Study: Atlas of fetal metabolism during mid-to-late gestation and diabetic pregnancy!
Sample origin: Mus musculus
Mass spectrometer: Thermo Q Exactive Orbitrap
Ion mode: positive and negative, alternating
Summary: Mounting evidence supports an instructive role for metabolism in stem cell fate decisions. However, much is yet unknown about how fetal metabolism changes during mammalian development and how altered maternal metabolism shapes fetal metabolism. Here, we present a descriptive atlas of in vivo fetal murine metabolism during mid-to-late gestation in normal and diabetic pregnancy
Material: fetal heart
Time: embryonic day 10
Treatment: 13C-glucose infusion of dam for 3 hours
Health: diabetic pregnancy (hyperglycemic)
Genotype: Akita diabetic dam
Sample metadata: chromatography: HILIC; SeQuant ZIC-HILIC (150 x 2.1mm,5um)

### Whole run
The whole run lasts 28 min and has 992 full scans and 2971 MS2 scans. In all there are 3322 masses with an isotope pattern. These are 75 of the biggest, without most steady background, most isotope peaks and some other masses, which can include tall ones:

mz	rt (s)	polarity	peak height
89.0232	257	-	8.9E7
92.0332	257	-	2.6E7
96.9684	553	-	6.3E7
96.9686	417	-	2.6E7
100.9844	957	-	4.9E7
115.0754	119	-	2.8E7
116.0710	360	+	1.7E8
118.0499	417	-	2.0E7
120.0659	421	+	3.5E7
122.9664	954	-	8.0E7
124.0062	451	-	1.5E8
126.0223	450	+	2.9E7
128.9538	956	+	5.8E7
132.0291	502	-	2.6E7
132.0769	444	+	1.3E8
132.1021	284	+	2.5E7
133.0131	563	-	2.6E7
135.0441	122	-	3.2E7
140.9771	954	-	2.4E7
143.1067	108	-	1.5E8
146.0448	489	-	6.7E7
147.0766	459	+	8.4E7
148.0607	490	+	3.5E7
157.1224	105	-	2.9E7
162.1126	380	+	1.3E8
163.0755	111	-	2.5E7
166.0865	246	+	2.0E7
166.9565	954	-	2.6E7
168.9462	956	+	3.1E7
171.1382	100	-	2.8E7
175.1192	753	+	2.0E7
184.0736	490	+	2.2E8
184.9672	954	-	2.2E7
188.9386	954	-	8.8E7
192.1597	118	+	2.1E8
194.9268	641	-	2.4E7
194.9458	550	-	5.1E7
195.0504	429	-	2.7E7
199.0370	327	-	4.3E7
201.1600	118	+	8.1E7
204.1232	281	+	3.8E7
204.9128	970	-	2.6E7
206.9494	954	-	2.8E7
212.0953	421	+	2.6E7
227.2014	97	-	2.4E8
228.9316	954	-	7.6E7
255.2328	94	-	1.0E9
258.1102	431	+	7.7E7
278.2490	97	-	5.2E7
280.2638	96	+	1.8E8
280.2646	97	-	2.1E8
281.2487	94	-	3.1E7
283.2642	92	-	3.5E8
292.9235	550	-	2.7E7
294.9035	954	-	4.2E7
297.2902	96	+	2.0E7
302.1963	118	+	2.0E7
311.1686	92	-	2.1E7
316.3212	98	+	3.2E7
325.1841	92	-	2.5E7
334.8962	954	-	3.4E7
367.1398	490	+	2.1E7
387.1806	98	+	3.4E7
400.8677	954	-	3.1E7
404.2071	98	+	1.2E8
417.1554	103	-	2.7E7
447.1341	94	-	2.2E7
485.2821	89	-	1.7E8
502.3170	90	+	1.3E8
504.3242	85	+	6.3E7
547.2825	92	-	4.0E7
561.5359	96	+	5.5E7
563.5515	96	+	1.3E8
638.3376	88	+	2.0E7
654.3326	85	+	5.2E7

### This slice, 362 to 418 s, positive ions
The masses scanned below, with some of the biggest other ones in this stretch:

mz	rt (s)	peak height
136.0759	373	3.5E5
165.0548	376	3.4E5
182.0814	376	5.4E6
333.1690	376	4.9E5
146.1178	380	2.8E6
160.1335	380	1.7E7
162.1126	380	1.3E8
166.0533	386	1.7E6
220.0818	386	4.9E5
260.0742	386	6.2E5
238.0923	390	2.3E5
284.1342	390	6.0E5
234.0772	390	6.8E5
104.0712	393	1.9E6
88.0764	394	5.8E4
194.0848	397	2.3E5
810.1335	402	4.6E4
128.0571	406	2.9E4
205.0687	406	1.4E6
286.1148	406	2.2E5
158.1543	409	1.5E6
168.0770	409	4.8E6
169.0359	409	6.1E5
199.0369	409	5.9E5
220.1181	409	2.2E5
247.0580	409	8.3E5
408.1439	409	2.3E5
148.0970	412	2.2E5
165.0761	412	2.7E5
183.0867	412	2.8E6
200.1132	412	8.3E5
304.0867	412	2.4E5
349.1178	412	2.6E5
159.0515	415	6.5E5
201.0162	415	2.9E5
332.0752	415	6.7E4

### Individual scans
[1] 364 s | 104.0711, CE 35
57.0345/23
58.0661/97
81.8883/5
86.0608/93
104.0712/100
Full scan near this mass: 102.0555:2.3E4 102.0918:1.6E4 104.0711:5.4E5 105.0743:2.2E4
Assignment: [M+H]+ of C4H9NO2; best candidate, uncertain: 3-aminoisobutanoic acid, CC(CN)C(=O)O. (p = 0.70).
Chance of each structure for C4H9NO2 [M+H]+:
3-aminoisobutanoic acid, CC(CN)C(=O)O 70%
other 30%
Assigned peaks:
57.0345 C3H5O+ (CH5NO lost)
58.0661 C3H8N+ (CH2O2 lost)
86.0608 C4H8NO+ (H2O lost)
104.0712 C4H10NO2+ precursor

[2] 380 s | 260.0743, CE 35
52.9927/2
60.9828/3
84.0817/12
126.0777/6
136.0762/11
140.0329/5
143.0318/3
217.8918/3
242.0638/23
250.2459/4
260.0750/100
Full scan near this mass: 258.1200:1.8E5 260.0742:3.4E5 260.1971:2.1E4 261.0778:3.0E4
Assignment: Likely formula C8H15NO7 ([M+Na]+, ion C8H15NNaO7+). (p = 0.96).
Chance of each structure for C8H15NO7 [M+Na]+:
N-glycolyl-mannosamine, O=CC(NC(=O)CO)C(O)C(O)C(O)CO 6%
O=C(CO)NC1C(O)OC(CO)C(O)C1O 5%
O=CC(NCC(=O)O)C(O)C(O)C(O)CO 5%
N-acetyl-glucosaminic acid, CC(=O)NC(C(=O)O)C(O)C(O)C(O)CO 4%
other 80%
Assigned peaks:
84.0817 C5H10N+
140.0329 C4H7NNaO3+
143.0318 C4H8NaO4+
242.0638 C8H13NNaO6+ (H2O lost)
260.0750 C8H15NNaO7+ precursor

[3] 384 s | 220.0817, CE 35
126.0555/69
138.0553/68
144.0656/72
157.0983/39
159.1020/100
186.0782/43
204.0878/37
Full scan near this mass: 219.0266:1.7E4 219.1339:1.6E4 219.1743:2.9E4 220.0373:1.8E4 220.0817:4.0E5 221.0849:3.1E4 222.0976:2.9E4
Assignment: Best ion formula, uncertain: C8H14NO6+.

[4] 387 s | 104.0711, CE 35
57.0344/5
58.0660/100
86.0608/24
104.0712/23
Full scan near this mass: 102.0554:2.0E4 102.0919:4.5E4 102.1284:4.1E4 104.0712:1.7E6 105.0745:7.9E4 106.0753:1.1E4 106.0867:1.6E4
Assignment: [M+H]+ of C4H9NO2, probably 3-aminoisobutanoic acid, CC(CN)C(=O)O. (p = 0.70).
Chance of each structure for C4H9NO2 [M+H]+:
3-aminoisobutanoic acid, CC(CN)C(=O)O 70%
other 30%
Assigned peaks:
57.0344 C3H5O+ (CH5NO lost)
58.0660 C3H8N+ (CH2O2 lost)
86.0608 C4H8NO+ (H2O lost)
104.0712 C4H10NO2+ precursor

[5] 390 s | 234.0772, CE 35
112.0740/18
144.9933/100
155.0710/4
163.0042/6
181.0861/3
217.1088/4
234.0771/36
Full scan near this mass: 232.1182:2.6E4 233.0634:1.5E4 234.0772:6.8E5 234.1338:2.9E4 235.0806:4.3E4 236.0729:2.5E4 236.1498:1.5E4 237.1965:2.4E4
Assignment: [M+Na]+ of C7H17NO4S; best candidate, uncertain: C[N+](C)(CCO)CCCS(=O)(=O)[O-]. (p = 0.58).
Chance of each structure for C7H17NO4S [M+Na]+:
C[N+](C)(CCO)CCCS(=O)(=O)[O-] 58%
other 42%
Assigned peaks:
112.0740 C4H11NNaO+
144.9933 C3H6NaO3S+ (C4H11NO lost)
163.0042 C3H8NaO4S+ (C4H9N lost)
234.0771 C7H17NNaO4S+ precursor

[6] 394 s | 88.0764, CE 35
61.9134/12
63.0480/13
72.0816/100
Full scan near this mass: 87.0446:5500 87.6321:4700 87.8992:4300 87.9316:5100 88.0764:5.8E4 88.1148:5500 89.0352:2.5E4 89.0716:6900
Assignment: Ion formula C4H10NO+; adduct and structure open. A better scan would help confirm this.

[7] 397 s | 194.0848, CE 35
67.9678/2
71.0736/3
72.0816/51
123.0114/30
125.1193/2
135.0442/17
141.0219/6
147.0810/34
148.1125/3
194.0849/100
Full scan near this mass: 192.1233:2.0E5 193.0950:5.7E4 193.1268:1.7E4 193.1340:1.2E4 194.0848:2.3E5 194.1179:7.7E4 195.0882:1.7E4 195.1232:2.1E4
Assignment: Best ion formula, uncertain: C7H16NO3S+. (p = 0.77).
Assigned peaks:
72.0816 C4H10N+
123.0114 C3H7O3S+ (C4H9N lost)
194.0849 C7H16NO3S+ precursor

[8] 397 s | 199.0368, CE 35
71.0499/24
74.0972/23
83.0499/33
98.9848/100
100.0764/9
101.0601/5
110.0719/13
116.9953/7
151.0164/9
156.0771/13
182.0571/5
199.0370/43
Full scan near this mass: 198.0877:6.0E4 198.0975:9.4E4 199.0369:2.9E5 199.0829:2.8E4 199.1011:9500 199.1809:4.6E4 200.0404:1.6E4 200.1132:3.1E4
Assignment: Likely formula C5H11O6P ([M+H]+, ion C5H12O6P+). (p = 0.72).
Chance of each structure:
2-C-Methylerythritol 4-phosphate, CC(O)(CO)C(O)COP(=O)(O)O as [M+H-H2O]+ 6%
CC1(CO)OP(=O)(O)OCC1O as [M+H]+ 5%
O=P1(O)OCC(CO)(CO)CO1 as [M+H]+ 4%
O=P(O)(O)OCC1(CO)COC1 as [M+H]+ (in silico) 3%
other 82%
Assigned peaks:
71.0499 C4H7O+
83.0499 C5H7O+
98.9848 H4O4P+
101.0601 C5H9O2+ (H3PO4 lost)
116.9953 H6O5P+ (C5H6O lost)
151.0164 C4H8O4P+ (CH4O2 lost)
199.0370 C5H12O6P+ precursor

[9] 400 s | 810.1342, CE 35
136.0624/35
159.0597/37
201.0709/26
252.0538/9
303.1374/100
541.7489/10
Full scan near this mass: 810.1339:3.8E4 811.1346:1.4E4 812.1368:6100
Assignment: [M+H]+ of C23H38N7O17P3S, probably Acetyl-CoA, CC(=O)SCCNC(=O)CCNC(=O)C(O)C(C)(C)COP(=O)(O)OP(=O)(O)OCC1OC(n2cnc3c(N)ncnc32)C(O)C1OP(=O)(O)O. (p = 0.81). Likely class: Fatty Acyls.
Chance of each structure for C23H38N7O17P3S [M+H]+:
Acetyl-CoA, CC(=O)SCCNC(=O)CCNC(=O)C(O)C(C)(C)COP(=O)(O)OP(=O)(O)OCC1OC(n2cnc3c(N)ncnc32)C(O)C1OP(=O)(O)O 81%
other 19%
Assigned peaks:
136.0624 C5H6N5+ protonated adenine
159.0597 C6H11N2OS+

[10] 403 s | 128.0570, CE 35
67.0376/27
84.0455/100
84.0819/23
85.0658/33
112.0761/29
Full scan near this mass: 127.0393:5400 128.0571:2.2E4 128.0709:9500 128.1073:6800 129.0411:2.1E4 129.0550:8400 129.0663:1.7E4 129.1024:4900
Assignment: Unknown.

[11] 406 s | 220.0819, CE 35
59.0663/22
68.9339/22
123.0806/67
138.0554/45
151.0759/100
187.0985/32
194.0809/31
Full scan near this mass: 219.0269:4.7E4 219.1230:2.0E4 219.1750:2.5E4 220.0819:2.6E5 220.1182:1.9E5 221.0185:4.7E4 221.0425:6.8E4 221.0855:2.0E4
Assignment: Ion formula C8H14NO6+; adduct and structure open. A better scan would help confirm this. Much of the strong signal is not assigned to this ion.

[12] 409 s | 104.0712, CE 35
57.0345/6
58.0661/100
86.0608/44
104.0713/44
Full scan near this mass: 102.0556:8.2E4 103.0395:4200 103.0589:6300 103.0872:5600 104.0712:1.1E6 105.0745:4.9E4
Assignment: [M+H]+ of C4H9NO2, probably 3-aminoisobutanoic acid, CC(CN)C(=O)O. (p = 0.70).
Chance of each structure for C4H9NO2 [M+H]+:
3-aminoisobutanoic acid, CC(CN)C(=O)O 70%
other 30%
Assigned peaks:
57.0345 C3H5O+ (CH5NO lost)
58.0661 C3H8N+ (CH2O2 lost)
86.0608 C4H8NO+ (H2O lost)
104.0713 C4H10NO2+ precursor

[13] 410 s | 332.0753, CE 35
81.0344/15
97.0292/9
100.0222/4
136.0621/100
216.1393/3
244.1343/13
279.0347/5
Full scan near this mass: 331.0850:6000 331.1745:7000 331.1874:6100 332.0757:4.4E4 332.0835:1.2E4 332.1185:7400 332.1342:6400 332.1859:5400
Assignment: [M+H]+ of C10H14N5O6P; best candidate, uncertain: Deoxyadenosine monophosphate, Nc1ncnc2c1ncn2C1CC(O)C(COP(=O)(O)O)O1. (p = 0.67).
Chance of each structure for C10H14N5O6P [M+H]+:
Deoxyadenosine monophosphate, Nc1ncnc2c1ncn2C1CC(O)C(COP(=O)(O)O)O1 67%
Nc1ncc2ncn(C3CC(O)C(COP(=O)(O)O)O3)c2n1 3%
other 30%
Assigned peaks:
81.0344 C5H5O+
97.0292 C5H5O2+
136.0621 C5H6N5+

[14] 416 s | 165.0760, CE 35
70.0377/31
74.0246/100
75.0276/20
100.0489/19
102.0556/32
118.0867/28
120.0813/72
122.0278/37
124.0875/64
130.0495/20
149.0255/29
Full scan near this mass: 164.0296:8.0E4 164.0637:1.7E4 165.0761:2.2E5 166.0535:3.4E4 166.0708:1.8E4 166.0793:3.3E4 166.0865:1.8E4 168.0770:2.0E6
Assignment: Small ions: 102.0556 C4H8NO2+.

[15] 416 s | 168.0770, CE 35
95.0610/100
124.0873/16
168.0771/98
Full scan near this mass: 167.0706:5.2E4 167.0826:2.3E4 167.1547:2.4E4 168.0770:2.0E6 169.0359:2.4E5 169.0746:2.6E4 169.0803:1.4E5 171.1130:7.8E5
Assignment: [M+H]+ of C7H9N3O2, probably Spinacine, O=C(O)C1Cc2[nH]cnc2CN1. (p = 0.86). Likely class: Carboxylic acids and derivatives.
Chance of each structure for C7H9N3O2 [M+H]+:
Spinacine, O=C(O)C1Cc2[nH]cnc2CN1 86%
other 14%
Assigned peaks:
95.0610 C5H7N2+ (C2H3NO2 lost)
124.0873 C6H10N3+ (CO2 lost)
168.0771 C7H10N3O2+ precursor

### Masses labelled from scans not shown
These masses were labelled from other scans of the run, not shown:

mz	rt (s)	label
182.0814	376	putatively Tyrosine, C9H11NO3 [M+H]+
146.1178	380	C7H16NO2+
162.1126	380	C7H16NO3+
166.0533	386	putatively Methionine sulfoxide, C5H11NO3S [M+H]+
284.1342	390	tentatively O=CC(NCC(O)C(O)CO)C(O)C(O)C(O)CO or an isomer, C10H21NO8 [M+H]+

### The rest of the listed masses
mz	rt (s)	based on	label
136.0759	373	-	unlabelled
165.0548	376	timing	probably [M+H-NH3]+ of the molecule that gives 182.0814 (putatively Tyrosine)
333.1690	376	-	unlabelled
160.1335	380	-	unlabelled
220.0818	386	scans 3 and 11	tentatively C8H14NO6+
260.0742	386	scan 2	probably C8H15NO7 [M+Na]+
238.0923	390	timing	probably [M+H]+ of the molecule that gives 260.0742 (C8H15NO7)
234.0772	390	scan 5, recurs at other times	tentatively C[N+](C)(CCO)CCCS(=O)(=O)[O-], C7H17NO4S [M+Na]+, usually a lab contaminant (perhaps background, or a peak's tail)
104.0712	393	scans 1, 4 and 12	likely 3-aminoisobutanoic acid, C4H9NO2 [M+H]+
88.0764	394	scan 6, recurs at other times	probably C4H10NO+ (perhaps background, or a peak's tail)
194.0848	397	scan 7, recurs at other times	tentatively C7H16NO3S+ (perhaps background, or a peak's tail)
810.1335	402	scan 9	likely Acetyl-CoA, C23H38N7O17P3S [M+H]+
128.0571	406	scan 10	unlabelled
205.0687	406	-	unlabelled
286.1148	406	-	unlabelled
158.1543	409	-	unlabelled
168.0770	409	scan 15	likely Spinacine, C7H9N3O2 [M+H]+
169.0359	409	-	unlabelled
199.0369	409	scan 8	probably C5H11O6P [M+H]+
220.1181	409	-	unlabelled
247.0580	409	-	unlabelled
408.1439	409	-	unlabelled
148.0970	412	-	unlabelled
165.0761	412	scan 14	unlabelled
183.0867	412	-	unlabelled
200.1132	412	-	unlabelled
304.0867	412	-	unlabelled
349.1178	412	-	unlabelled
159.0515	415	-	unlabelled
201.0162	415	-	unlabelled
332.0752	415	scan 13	tentatively Deoxyadenosine monophosphate, C10H14N5O6P [M+H]+

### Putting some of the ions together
- At 376 s, 2 masses probably come from one molecule, putatively Tyrosine (C9H11NO3): 182.0814 [M+H]+ and 165.0548 [M+H-NH3]+.
- At 386 s, 2 masses probably come from one molecule, C8H15NO7: 260.0742 [M+Na]+ and 238.0923 [M+H]+.